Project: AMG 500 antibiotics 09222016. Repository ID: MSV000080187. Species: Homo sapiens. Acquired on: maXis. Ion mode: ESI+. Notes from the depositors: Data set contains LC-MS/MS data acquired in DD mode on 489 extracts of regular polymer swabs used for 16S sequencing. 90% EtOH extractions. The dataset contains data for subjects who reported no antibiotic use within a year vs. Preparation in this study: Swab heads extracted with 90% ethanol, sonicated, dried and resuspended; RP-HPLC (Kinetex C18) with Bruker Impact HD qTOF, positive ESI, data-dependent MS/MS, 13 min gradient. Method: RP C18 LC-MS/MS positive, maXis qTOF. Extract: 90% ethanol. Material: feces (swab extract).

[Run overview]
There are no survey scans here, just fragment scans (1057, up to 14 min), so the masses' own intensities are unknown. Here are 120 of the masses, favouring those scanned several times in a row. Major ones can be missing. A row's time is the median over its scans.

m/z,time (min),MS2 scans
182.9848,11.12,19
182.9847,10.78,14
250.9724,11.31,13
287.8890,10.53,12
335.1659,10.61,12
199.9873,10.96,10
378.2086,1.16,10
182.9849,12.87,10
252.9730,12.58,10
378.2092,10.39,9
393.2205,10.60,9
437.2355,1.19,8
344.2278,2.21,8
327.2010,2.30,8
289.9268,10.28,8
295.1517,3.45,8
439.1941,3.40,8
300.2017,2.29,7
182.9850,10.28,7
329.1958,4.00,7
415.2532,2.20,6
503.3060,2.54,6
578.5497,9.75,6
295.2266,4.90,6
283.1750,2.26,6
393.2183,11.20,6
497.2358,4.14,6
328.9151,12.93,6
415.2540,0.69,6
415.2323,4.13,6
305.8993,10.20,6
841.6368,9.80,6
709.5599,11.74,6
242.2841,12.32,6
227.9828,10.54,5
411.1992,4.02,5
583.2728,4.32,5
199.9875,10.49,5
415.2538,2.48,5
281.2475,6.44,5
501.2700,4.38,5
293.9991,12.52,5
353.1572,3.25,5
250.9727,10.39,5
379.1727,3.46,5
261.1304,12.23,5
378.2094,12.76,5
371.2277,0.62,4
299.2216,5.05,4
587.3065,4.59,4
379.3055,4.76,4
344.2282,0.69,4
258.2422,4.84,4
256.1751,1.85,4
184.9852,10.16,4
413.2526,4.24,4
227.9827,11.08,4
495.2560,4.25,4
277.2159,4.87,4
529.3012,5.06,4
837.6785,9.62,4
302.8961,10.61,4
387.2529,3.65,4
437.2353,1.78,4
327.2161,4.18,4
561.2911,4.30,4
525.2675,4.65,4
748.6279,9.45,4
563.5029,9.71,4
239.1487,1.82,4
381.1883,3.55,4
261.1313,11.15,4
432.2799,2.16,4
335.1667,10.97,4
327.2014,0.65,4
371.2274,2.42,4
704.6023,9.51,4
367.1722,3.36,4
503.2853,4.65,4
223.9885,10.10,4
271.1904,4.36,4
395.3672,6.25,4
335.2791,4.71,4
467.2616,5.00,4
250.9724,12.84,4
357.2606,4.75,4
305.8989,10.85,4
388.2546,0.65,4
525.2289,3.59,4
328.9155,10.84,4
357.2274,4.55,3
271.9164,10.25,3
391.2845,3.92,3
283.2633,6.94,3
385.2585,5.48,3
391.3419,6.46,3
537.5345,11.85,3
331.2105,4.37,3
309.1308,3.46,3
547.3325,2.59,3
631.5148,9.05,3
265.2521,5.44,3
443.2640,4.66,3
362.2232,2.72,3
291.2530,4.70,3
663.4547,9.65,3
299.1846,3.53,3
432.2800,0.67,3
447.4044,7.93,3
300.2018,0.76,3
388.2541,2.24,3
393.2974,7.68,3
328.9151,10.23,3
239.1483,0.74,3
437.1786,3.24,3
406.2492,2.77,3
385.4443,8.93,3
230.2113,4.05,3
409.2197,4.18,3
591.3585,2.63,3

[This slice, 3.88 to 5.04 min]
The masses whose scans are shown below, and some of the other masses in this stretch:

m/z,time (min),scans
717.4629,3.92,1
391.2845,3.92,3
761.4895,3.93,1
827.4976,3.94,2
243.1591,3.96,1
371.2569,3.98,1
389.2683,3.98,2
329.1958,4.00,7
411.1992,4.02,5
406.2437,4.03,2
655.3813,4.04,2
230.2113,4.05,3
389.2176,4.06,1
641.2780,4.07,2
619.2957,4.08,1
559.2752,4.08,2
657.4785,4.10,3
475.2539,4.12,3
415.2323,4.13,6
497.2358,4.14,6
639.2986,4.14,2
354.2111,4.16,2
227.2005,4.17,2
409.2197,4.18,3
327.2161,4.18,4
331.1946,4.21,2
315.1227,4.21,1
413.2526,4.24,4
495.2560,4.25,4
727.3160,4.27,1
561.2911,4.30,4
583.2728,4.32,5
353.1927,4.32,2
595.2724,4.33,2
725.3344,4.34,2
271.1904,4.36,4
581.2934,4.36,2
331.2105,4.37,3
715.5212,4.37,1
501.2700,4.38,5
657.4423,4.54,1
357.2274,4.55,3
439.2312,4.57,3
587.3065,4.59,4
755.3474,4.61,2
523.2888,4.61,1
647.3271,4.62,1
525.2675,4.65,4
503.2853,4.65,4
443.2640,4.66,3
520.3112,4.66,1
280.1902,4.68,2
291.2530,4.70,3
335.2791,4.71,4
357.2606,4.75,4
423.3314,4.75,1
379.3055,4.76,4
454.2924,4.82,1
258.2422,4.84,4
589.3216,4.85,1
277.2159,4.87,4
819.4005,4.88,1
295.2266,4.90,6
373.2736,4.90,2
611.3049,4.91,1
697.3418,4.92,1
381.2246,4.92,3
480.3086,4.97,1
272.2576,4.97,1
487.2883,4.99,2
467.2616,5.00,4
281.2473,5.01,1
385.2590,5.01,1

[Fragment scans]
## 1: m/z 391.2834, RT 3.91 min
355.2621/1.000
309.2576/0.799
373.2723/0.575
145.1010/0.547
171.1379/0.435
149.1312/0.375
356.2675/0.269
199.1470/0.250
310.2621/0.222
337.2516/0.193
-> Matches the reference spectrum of 12-Ketolithocholic acid. Formula C24H38O4, ion [M+H]+, structure C12CCC(C(C)CCC(=O)O)C1(C)C(=O)CC1C2CCC2CC(O)CCC21C. Stereochemistry is not determined. (Steroids and steroid derivatives).
Peak formulas, by exact mass: 373.2723: C24H37O3+ (H2O lost) | 355.2621: C24H35O2+ (2 H2O lost) | 337.2516: C24H33O+ (3 H2O lost) | 309.2576: C23H33+ | 199.1470: C15H19+ (C9H20O4 lost) | 149.1312: C11H17+ | 145.1010: C11H13+

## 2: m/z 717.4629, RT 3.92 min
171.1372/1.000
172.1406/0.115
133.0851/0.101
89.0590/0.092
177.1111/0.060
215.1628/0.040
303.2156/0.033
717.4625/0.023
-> [M+H]+ of C34H68O15, probably CCCCCCCC(=O)OCCOCCOCCOCCOCCOCCOCCOCCOCCOCCOCCOCCOCCO. Class: Fatty Acyls.
Peak formulas, by exact mass: 717.4625: C34H69O15+ precursor | 177.1111: C8H17O4+ (piece *CCOCCOCCOCCO) | 171.1372: C10H19O2+ (piece *CCOC(=O)CCCCCCC) | 133.0851: C6H13O3+ (piece *CCOCCOCCO) | 89.0590: C4H9O2+ (piece *CCOCCO)
Candidates for C34H68O15 [M+H]+, with the chance of each: CCCCCCCC(=O)OCCOCCOCCOCCOCCOCCOCCOCCOCCOCCOCCOCCOCCO: 0.75 | not listed: 0.25

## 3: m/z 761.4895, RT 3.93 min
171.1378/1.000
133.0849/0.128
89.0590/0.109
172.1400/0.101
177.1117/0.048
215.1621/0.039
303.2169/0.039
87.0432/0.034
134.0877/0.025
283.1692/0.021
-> [M+H]+ of C36H72O16; best candidate, uncertain: CCCCCCCC(=O)OCCOCCOCCOCCOCCOCCOCCOCCOCCOCCOCCOCCOCCOCCO. Class: Fatty Acyls.
Peak formulas, by exact mass: 177.1117: C8H17O4+ | 171.1378: C10H19O2+ | 133.0849: C6H13O3+ | 89.0590: C4H9O2+
Candidates for C36H72O16 [M+H]+, with the chance of each: CCCCCCCC(=O)OCCOCCOCCOCCOCCOCCOCCOCCOCCOCCOCCOCCOCCOCCO: 0.69 | CCCCC(CC)C(=O)OCCOCCOCCOCCOCCOCCOCCOCCOCCOCCOCCOCCOCCOCCO: 0.06 | not listed: 0.25

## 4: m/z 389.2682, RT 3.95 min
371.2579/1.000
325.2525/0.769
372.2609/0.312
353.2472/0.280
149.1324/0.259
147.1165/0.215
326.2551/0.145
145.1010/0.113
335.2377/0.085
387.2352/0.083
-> Tentatively 3,12-Diketocholanic acid, CC(CCC(=O)O)C1CCC2C3CCC4CC(=O)CCC4(C)C3CC(=O)C12C or a related isomer (C24H36O4, [M+H]+). Class: Steroids and steroid derivatives.
Peak formulas, by exact mass: 371.2579: C24H35O3+ (H2O lost) | 353.2472: C24H33O2+ (2 H2O lost) | 325.2525: C23H33O+ (CH2O2 + H2O lost) | 149.1324: C11H17+ | 147.1165: C11H15+ | 145.1010: C11H13+
Candidates for C24H36O4 [M+H]+, with the chance of each: 3,12-Diketocholanic acid, CC(CCC(=O)O)C1CCC2C3CCC4CC(=O)CCC4(C)C3CC(=O)C12C: 0.32 | 7,12-Dioxo-5beta-cholan-24-oic acid, CC(CCC(=O)O)C1CCC2C3C(=O)CC4CCCCC4(C)C3CC(=O)C12C: 0.05 | not listed: 0.63

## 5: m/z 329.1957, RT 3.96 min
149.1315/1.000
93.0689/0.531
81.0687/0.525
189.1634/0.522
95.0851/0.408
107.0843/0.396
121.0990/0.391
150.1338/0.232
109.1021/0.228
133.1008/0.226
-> Likely formula C17H28O6 ([M+H]+, ion C17H29O6+).
Peak formulas, by exact mass: 189.1634: C14H21+ (C3H8O6 lost) | 149.1315: C11H17+ (C6H12O6 lost) | 133.1008: C10H13+ (C7H16O6 lost) | 107.0843: C8H11+ | 95.0851: C7H11+ | 93.0689: C7H9+ | 81.0687: C6H9+

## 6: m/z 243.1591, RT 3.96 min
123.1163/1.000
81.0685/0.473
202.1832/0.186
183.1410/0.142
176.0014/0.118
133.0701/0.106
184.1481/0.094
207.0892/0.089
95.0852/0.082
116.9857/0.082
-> Likely formula C13H22O4 ([M+H]+, ion C13H23O4+).
Peak formulas, by exact mass: 123.1163: C9H15+ (C4H8O4 lost) | 95.0852: C7H11+ (C6H12O4 lost) | 81.0685: C6H9+ (C7H14O4 lost)

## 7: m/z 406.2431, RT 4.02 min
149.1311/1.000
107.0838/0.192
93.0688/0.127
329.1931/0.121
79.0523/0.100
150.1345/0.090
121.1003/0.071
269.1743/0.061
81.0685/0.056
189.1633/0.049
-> Likely formula C19H32O8 ([M+NH4]+, ion C19H36NO8+). Class: Carboxylic acids and derivatives.
Peak formulas, by exact mass: 329.1931: C17H29O6+ (C2H7NO2 lost) | 269.1743: C15H25O4+ (C4H11NO4 lost) | 189.1633: C14H21+ | 149.1311: C11H17+ | 121.1003: C9H13+ | 93.0688: C7H9+ | 81.0685: C6H9+

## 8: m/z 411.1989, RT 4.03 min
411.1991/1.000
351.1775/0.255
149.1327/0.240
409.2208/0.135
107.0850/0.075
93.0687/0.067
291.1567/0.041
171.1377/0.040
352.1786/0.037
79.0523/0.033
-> Elutes with scan 7, and the two masses fit one molecule, C19H32O8, as [M+NH4]+ there and [M+Na]+ here. So this ion is probably C19H32NaO8+.
Peak formulas, by exact mass: 411.1991: C19H32NaO8+ precursor | 171.1377: C10H19O2+ | 149.1327: C11H17+ | 107.0850: C8H11+ | 93.0687: C7H9+

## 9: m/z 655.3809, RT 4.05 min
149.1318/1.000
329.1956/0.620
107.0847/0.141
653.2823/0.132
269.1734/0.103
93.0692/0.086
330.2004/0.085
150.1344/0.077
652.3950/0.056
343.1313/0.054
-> Small ions: 149.1318 C11H17+, 107.0847 C8H11+, 93.0692 C7H9+. Formula: undetermined. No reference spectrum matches.

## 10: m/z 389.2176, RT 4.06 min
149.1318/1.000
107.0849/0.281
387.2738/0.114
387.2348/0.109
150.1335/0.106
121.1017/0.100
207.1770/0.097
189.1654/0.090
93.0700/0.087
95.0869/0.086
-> Elutes with scan 7, and together they fit one molecule, C19H32O8, as [M+NH4]+ there and [M+H]+ here. That would make the ion C19H33O8+.
Peak formulas, by exact mass: 149.1318: C11H17+ | 107.0849: C8H11+ | 93.0700: C7H9+

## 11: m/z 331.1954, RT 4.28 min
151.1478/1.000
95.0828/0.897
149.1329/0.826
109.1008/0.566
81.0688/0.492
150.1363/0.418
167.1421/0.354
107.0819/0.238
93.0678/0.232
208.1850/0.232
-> Small ions: 151.1478 C11H19+, 109.1008 C8H13+, 81.0688 C6H9+. Formula: undetermined. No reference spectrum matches.

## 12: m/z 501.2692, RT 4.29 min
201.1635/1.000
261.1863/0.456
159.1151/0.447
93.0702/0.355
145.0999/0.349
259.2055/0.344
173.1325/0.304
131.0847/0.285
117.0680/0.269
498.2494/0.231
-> Likely formula C25H40O10 ([M+H]+, ion C25H41O10+). This scan alone may not settle the call.
Peak formulas, by exact mass: 259.2055: C18H27O+ | 201.1635: C15H21+ | 173.1325: C13H17+ | 159.1151: C12H15+ | 145.0999: C11H13+ | 131.0847: C10H11+ | 93.0702: C7H9+

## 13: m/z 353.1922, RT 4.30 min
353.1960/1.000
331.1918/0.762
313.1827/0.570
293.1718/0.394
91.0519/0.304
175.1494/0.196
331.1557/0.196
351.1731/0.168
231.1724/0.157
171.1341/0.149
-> Formula: undetermined. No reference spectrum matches.

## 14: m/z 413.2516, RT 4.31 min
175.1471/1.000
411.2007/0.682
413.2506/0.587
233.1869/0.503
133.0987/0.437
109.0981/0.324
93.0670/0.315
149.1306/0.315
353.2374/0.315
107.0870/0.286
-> Ion formula probably C22H37O7+. This scan alone may not settle the call. Some main peaks are unassigned, so the spectrum may be mixed.

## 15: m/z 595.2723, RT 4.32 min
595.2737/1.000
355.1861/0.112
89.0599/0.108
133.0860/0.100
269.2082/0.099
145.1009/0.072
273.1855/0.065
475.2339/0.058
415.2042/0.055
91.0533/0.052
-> Ion formula probably C28H44NaO12+.
Peak formulas, by exact mass: 595.2737: C28H44NaO12+ precursor | 355.1861: C20H28NaO4+ | 145.1009: C11H13+ | 133.0860: C6H13O3+ | 91.0533: C7H7+ | 89.0599: C4H9O2+

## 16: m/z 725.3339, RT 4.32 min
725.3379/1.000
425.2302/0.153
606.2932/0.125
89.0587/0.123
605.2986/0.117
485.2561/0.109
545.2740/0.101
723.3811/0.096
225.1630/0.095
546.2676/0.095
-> Small ions: 89.0587 C4H9O2+. Formula: undetermined. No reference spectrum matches.

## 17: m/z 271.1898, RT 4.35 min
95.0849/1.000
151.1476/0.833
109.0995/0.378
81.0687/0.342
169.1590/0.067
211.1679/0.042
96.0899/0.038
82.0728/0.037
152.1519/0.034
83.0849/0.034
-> Likely formula C15H26O4 ([M+H]+, ion C15H27O4+).
Peak formulas, by exact mass: 211.1679: C13H23O2+ (C2H4O2 lost) | 151.1476: C11H19+ (C4H8O4 lost) | 95.0849: C7H11+ (C8H16O4 lost) | 81.0687: C6H9+ (C9H18O4 lost)

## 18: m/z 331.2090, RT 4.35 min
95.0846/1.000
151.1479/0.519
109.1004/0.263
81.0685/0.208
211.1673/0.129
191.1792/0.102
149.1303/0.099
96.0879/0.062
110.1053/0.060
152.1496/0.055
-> Ion formula probably C17H31O6+.
Peak formulas, by exact mass: 211.1673: C13H23O2+ (C4H8O4 lost) | 191.1792: C14H23+ (C3H8O6 lost) | 151.1479: C11H19+ (C6H12O6 lost) | 109.1004: C8H13+ | 95.0846: C7H11+ | 81.0685: C6H9+

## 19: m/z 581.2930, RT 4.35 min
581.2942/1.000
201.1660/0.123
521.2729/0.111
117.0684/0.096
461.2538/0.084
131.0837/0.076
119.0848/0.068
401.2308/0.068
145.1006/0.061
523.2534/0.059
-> Ion formula probably C28H46NaO11+. This scan alone may not settle the call.
Peak formulas, by exact mass: 581.2942: C28H46NaO11+ precursor | 461.2538: C26H37O7+ | 145.1006: C11H13+ | 119.0848: C9H11+ | 117.0684: C9H9+

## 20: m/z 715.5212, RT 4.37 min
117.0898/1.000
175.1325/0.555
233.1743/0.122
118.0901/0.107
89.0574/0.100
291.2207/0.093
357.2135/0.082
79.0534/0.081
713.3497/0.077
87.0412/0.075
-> Tentatively PPG (12), CC(O)COC(C)COC(C)COC(C)COC(C)COC(C)COC(C)COC(C)COC(C)COC(C)COC(C)COC(C)CO or a related isomer (C36H74O13, [M+H]+). Class: Organooxygen compounds.
Peak formulas, by exact mass: 233.1743: C12H25O4+ | 175.1325: C9H19O3+ | 117.0898: C6H13O2+ | 79.0534: C6H7+
Candidates for C36H74O13 [M+H]+, with the chance of each: PPG (12), CC(O)COC(C)COC(C)COC(C)COC(C)COC(C)COC(C)COC(C)COC(C)COC(C)COC(C)COC(C)CO: 0.43 | not listed: 0.57

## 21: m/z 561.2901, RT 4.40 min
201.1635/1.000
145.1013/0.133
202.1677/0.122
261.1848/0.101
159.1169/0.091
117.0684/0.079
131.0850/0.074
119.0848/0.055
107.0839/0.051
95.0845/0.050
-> Small ions: 159.1169 C12H15+, 145.1013 C11H13+, 131.0850 C10H11+, 119.0848 C9H11+, 95.0845 C7H11+. Formula: undetermined. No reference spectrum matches.

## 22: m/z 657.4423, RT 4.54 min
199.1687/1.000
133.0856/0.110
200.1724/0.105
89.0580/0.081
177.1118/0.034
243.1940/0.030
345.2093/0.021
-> Tentatively CCCCCCCCCC(=O)OCCOCCOCCOCCOCCOCCOCCOCCOCCOCCOCCO or a related isomer (C32H64O13, [M+H]+).
Peak formulas, by exact mass: 199.1687: C12H23O2+ | 133.0856: C6H13O3+
Candidates for C32H64O13 [M+H]+, with the chance of each: CCCCCCCCCC(=O)OCCOCCOCCOCCOCCOCCOCCOCCOCCOCCOCCO: 0.43 | not listed: 0.57

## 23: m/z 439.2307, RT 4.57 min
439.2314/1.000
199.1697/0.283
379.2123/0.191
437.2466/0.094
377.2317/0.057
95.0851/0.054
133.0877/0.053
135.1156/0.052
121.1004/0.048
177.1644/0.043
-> Small ions: 135.1156 C10H15+, 121.1004 C9H13+, 95.0851 C7H11+. Formula: undetermined. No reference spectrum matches.

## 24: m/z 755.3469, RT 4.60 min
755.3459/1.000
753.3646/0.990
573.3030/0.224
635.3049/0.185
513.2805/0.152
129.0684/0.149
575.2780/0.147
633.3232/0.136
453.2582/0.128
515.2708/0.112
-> Ion formula probably C35H56NaO16+. This spectrum alone may not be enough to confirm it.
Peak formulas, by exact mass: 755.3459: C35H56NaO16+ precursor | 635.3049: C33H47O12+ | 575.2780: C29H44NaO10+ (C6H12O6 lost) | 513.2805: C28H42NaO7+ | 453.2582: C26H38NaO5+ | 129.0684: C10H9+

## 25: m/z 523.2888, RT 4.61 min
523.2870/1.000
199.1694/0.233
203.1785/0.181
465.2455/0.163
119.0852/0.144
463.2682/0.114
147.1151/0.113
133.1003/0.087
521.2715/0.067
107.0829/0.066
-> Ion formula probably C26H44NaO9+. This scan alone may not settle the call.
Peak formulas, by exact mass: 523.2870: C26H44NaO9+ precursor | 463.2682: C26H39O7+ | 203.1785: C15H23+ | 199.1694: C12H23O2+ | 147.1151: C11H15+ | 133.1003: C10H13+ | 119.0852: C9H11+

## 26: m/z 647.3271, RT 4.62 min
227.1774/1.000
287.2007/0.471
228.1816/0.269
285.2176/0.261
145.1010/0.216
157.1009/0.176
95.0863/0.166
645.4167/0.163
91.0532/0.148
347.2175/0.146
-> Ion formula probably C31H51O14+. This ion alone may not settle the call.
Peak formulas, by exact mass: 287.2007: C19H27O2+ | 227.1774: C17H23+ | 157.1009: C12H13+ | 145.1010: C11H13+ | 91.0532: C7H7+

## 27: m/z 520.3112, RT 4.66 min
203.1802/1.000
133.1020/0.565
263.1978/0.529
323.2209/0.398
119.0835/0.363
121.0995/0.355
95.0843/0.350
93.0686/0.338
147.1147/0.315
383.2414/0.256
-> Small ions: 95.0843 C7H11+. Formula: undetermined. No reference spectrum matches.

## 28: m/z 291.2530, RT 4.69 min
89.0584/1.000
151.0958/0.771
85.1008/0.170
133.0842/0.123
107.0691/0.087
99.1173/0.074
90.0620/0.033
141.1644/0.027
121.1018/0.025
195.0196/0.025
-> Likely formula C16H34O4 ([M+H]+, ion C16H35O4+). Class: Organooxygen compounds.
Peak formulas, by exact mass: 151.0958: C6H15O4+ (C10H20 lost) | 107.0691: C4H11O3+ (C12H24O lost) | 99.1173: C7H15+ (C9H20O4 lost) | 85.1008: C6H13+

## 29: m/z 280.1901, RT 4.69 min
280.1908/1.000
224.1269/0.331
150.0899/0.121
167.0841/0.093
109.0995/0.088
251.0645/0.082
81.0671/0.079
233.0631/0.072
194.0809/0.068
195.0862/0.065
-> Likely formula C16H25NO3 ([M+H]+, ion C16H26NO3+).

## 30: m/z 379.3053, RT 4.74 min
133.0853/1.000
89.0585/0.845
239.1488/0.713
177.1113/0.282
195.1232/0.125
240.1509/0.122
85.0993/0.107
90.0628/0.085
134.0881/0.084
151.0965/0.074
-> Likely formula C20H42O6 ([M+H]+, ion C20H43O6+). Class: Organooxygen compounds.
Peak formulas, by exact mass: 239.1488: C10H23O6+ (C10H20 lost) | 177.1113: C8H17O4+ | 151.0965: C6H15O4+ | 133.0853: C6H13O3+ | 89.0585: C4H9O2+
Candidates for C20H42O6 [M+H]+, with the chance of each: 2-[2-[2-[2-(2-decoxyethoxy)ethoxy]ethoxy]ethoxy]ethanol, CCCCCCCCCCOCCOCCOCCOCCOCCO: 0.43 | CCCCCCCCC(C)OCCOCCOCCOCCOCCO: 0.17 | CCCCCCC(C)CCOCCOCCOCCOCCOCCO: 0.04 | not listed: 0.36

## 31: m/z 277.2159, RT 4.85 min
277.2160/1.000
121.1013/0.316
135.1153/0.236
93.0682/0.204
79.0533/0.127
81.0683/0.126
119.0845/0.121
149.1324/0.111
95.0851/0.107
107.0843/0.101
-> Ion formula C18H29O2+; adduct and structure open.
Peak formulas, by exact mass: 277.2160: C18H29O2+ precursor | 149.1324: C11H17+ (C7H12O2 lost) | 135.1153: C10H15+ (C8H14O2 lost) | 121.1013: C9H13+ (C9H16O2 lost) | 119.0845: C9H11+ (C9H18O2 lost) | 107.0843: C8H11+ (C10H18O2 lost) | 95.0851: C7H11+ (C11H18O2 lost) | 79.0533: C6H7+ (C12H22O2 lost)

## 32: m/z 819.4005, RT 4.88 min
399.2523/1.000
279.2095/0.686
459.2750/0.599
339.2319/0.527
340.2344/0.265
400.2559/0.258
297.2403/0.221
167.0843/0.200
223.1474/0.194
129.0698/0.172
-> Small ions: 129.0698 C10H9+. Formula: undetermined. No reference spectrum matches.

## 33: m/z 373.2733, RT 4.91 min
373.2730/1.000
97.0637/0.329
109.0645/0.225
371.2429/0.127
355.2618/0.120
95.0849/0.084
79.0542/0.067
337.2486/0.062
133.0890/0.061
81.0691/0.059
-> Ion formula probably C24H37O3+.
Peak formulas, by exact mass: 373.2730: C24H37O3+ precursor | 355.2618: C24H35O2+ (H2O lost) | 109.0645: C7H9O+ | 97.0637: C6H9O+ | 95.0849: C7H11+ | 81.0691: C6H9+ | 79.0542: C6H7+
Candidates for C24H36O3 [M+H]+, with the chance of each: CC(=O)OCC(C)C1CCC2C3CCC4=CC(=O)CCC4(C)C3CCC12C: 0.07 | CCC1CCC2C3C(C(C)C(=O)O)CC4=CC(=O)CCC4(C)C3CCC12C: 0.03 | not listed: 0.90

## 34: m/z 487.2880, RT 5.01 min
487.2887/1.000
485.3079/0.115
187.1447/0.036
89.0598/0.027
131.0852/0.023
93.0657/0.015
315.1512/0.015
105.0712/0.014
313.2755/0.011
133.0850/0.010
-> Small ions: 131.0852 C10H11+, 89.0598 C4H9O2+. Formula: undetermined. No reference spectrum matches.

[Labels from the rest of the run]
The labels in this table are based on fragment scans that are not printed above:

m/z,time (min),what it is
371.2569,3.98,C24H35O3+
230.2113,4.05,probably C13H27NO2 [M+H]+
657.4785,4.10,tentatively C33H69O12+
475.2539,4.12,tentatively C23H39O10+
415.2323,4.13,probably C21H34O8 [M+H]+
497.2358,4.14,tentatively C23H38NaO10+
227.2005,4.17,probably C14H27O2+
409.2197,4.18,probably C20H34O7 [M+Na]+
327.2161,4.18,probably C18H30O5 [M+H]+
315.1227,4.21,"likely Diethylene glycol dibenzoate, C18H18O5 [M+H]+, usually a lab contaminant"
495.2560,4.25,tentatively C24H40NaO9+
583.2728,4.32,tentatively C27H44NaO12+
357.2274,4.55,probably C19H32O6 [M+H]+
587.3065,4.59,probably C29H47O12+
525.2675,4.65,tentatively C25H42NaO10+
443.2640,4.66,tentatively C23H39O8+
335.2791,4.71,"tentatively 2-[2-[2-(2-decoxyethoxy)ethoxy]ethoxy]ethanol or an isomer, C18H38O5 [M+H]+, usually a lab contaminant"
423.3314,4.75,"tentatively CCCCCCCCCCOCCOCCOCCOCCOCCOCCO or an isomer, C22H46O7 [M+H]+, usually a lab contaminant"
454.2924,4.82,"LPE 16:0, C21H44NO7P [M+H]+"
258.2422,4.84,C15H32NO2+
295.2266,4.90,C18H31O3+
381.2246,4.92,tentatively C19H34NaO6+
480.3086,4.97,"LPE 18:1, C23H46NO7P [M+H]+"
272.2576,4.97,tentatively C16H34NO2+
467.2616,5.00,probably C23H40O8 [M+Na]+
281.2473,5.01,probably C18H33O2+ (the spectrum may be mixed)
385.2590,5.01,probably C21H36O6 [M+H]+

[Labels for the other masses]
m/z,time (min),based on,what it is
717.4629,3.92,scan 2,"likely CCCCCCCC(=O)OCCOCCOCCOCCOCCOCCOCCOCCOCCOCCOCCOCCOCCO, C34H68O15 [M+H]+, usually a lab contaminant"
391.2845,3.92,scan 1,"putatively 12-Ketolithocholic acid, C24H38O4 [M+H]+"
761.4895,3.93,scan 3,"tentatively CCCCCCCC(=O)OCCOCCOCCOCCOCCOCCOCCOCCOCCOCCOCCOCCOCCOCCO, C36H72O16 [M+H]+, usually a lab contaminant"
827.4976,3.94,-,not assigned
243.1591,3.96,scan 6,probably C13H22O4 [M+H]+
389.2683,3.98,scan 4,"tentatively 3,12-Diketocholanic acid or an isomer, C24H36O4 [M+H]+"
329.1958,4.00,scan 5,probably C17H28O6 [M+H]+
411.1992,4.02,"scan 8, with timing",probably [M+Na]+ of the molecule that gives 389.2176 (C19H32O8)
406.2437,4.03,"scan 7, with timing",probably [M+NH4]+ of the molecule that gives 389.2176 (C19H32O8)
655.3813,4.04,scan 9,not assigned
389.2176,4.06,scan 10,probably C19H32O8 [M+H]+
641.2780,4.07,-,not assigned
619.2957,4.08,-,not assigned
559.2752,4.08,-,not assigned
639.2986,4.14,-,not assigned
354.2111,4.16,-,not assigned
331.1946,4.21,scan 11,not assigned
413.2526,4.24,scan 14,tentatively C22H37O7+ (the spectrum may be mixed)
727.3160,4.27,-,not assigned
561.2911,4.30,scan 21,not assigned
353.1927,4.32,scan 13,not assigned
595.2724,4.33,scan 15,tentatively C28H44NaO12+
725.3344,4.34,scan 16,not assigned
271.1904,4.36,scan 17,probably C15H26O4 [M+H]+
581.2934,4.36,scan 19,tentatively C28H46NaO11+
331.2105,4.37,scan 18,tentatively C17H31O6+
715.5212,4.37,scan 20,"tentatively PPG (12) or an isomer, C36H74O13 [M+H]+, usually a lab contaminant"
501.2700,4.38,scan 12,probably C25H40O10 [M+H]+
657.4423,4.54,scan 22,"tentatively CCCCCCCCCC(=O)OCCOCCOCCOCCOCCOCCOCCOCCOCCOCCOCCO or an isomer, C32H64O13 [M+H]+, usually a lab contaminant"
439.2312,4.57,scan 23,not assigned
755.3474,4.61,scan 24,tentatively C35H56NaO16+
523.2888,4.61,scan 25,tentatively C26H44NaO9+
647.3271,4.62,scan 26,tentatively C31H51O14+
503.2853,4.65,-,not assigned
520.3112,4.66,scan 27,not assigned
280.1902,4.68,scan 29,probably C16H25NO3 [M+H]+
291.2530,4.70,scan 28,probably C16H34O4 [M+H]+
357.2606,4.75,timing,"probably [M+Na]+ of the molecule that gives 335.2791 (C18H38O5), usually a lab contaminant"
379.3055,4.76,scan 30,probably C20H42O6 [M+H]+
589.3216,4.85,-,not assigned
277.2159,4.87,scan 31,C18H29O2+
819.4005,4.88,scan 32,not assigned
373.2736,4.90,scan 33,tentatively C24H37O3+
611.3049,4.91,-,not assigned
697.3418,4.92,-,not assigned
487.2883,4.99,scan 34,not assigned

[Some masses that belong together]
- At 4.06 min, 3 masses probably come from one molecule, C19H32O8: 389.2176 [M+H]+, 411.1992 [M+Na]+ and 406.2437 [M+NH4]+.
- At 4.71 min, 2 masses probably come from one molecule, tentatively 2-[2-[2-(2-decoxyethoxy)ethoxy]ethoxy]ethanol or an isomer (C18H38O5), usually a lab contaminant: 335.2791 [M+H]+ and 357.2606 [M+Na]+.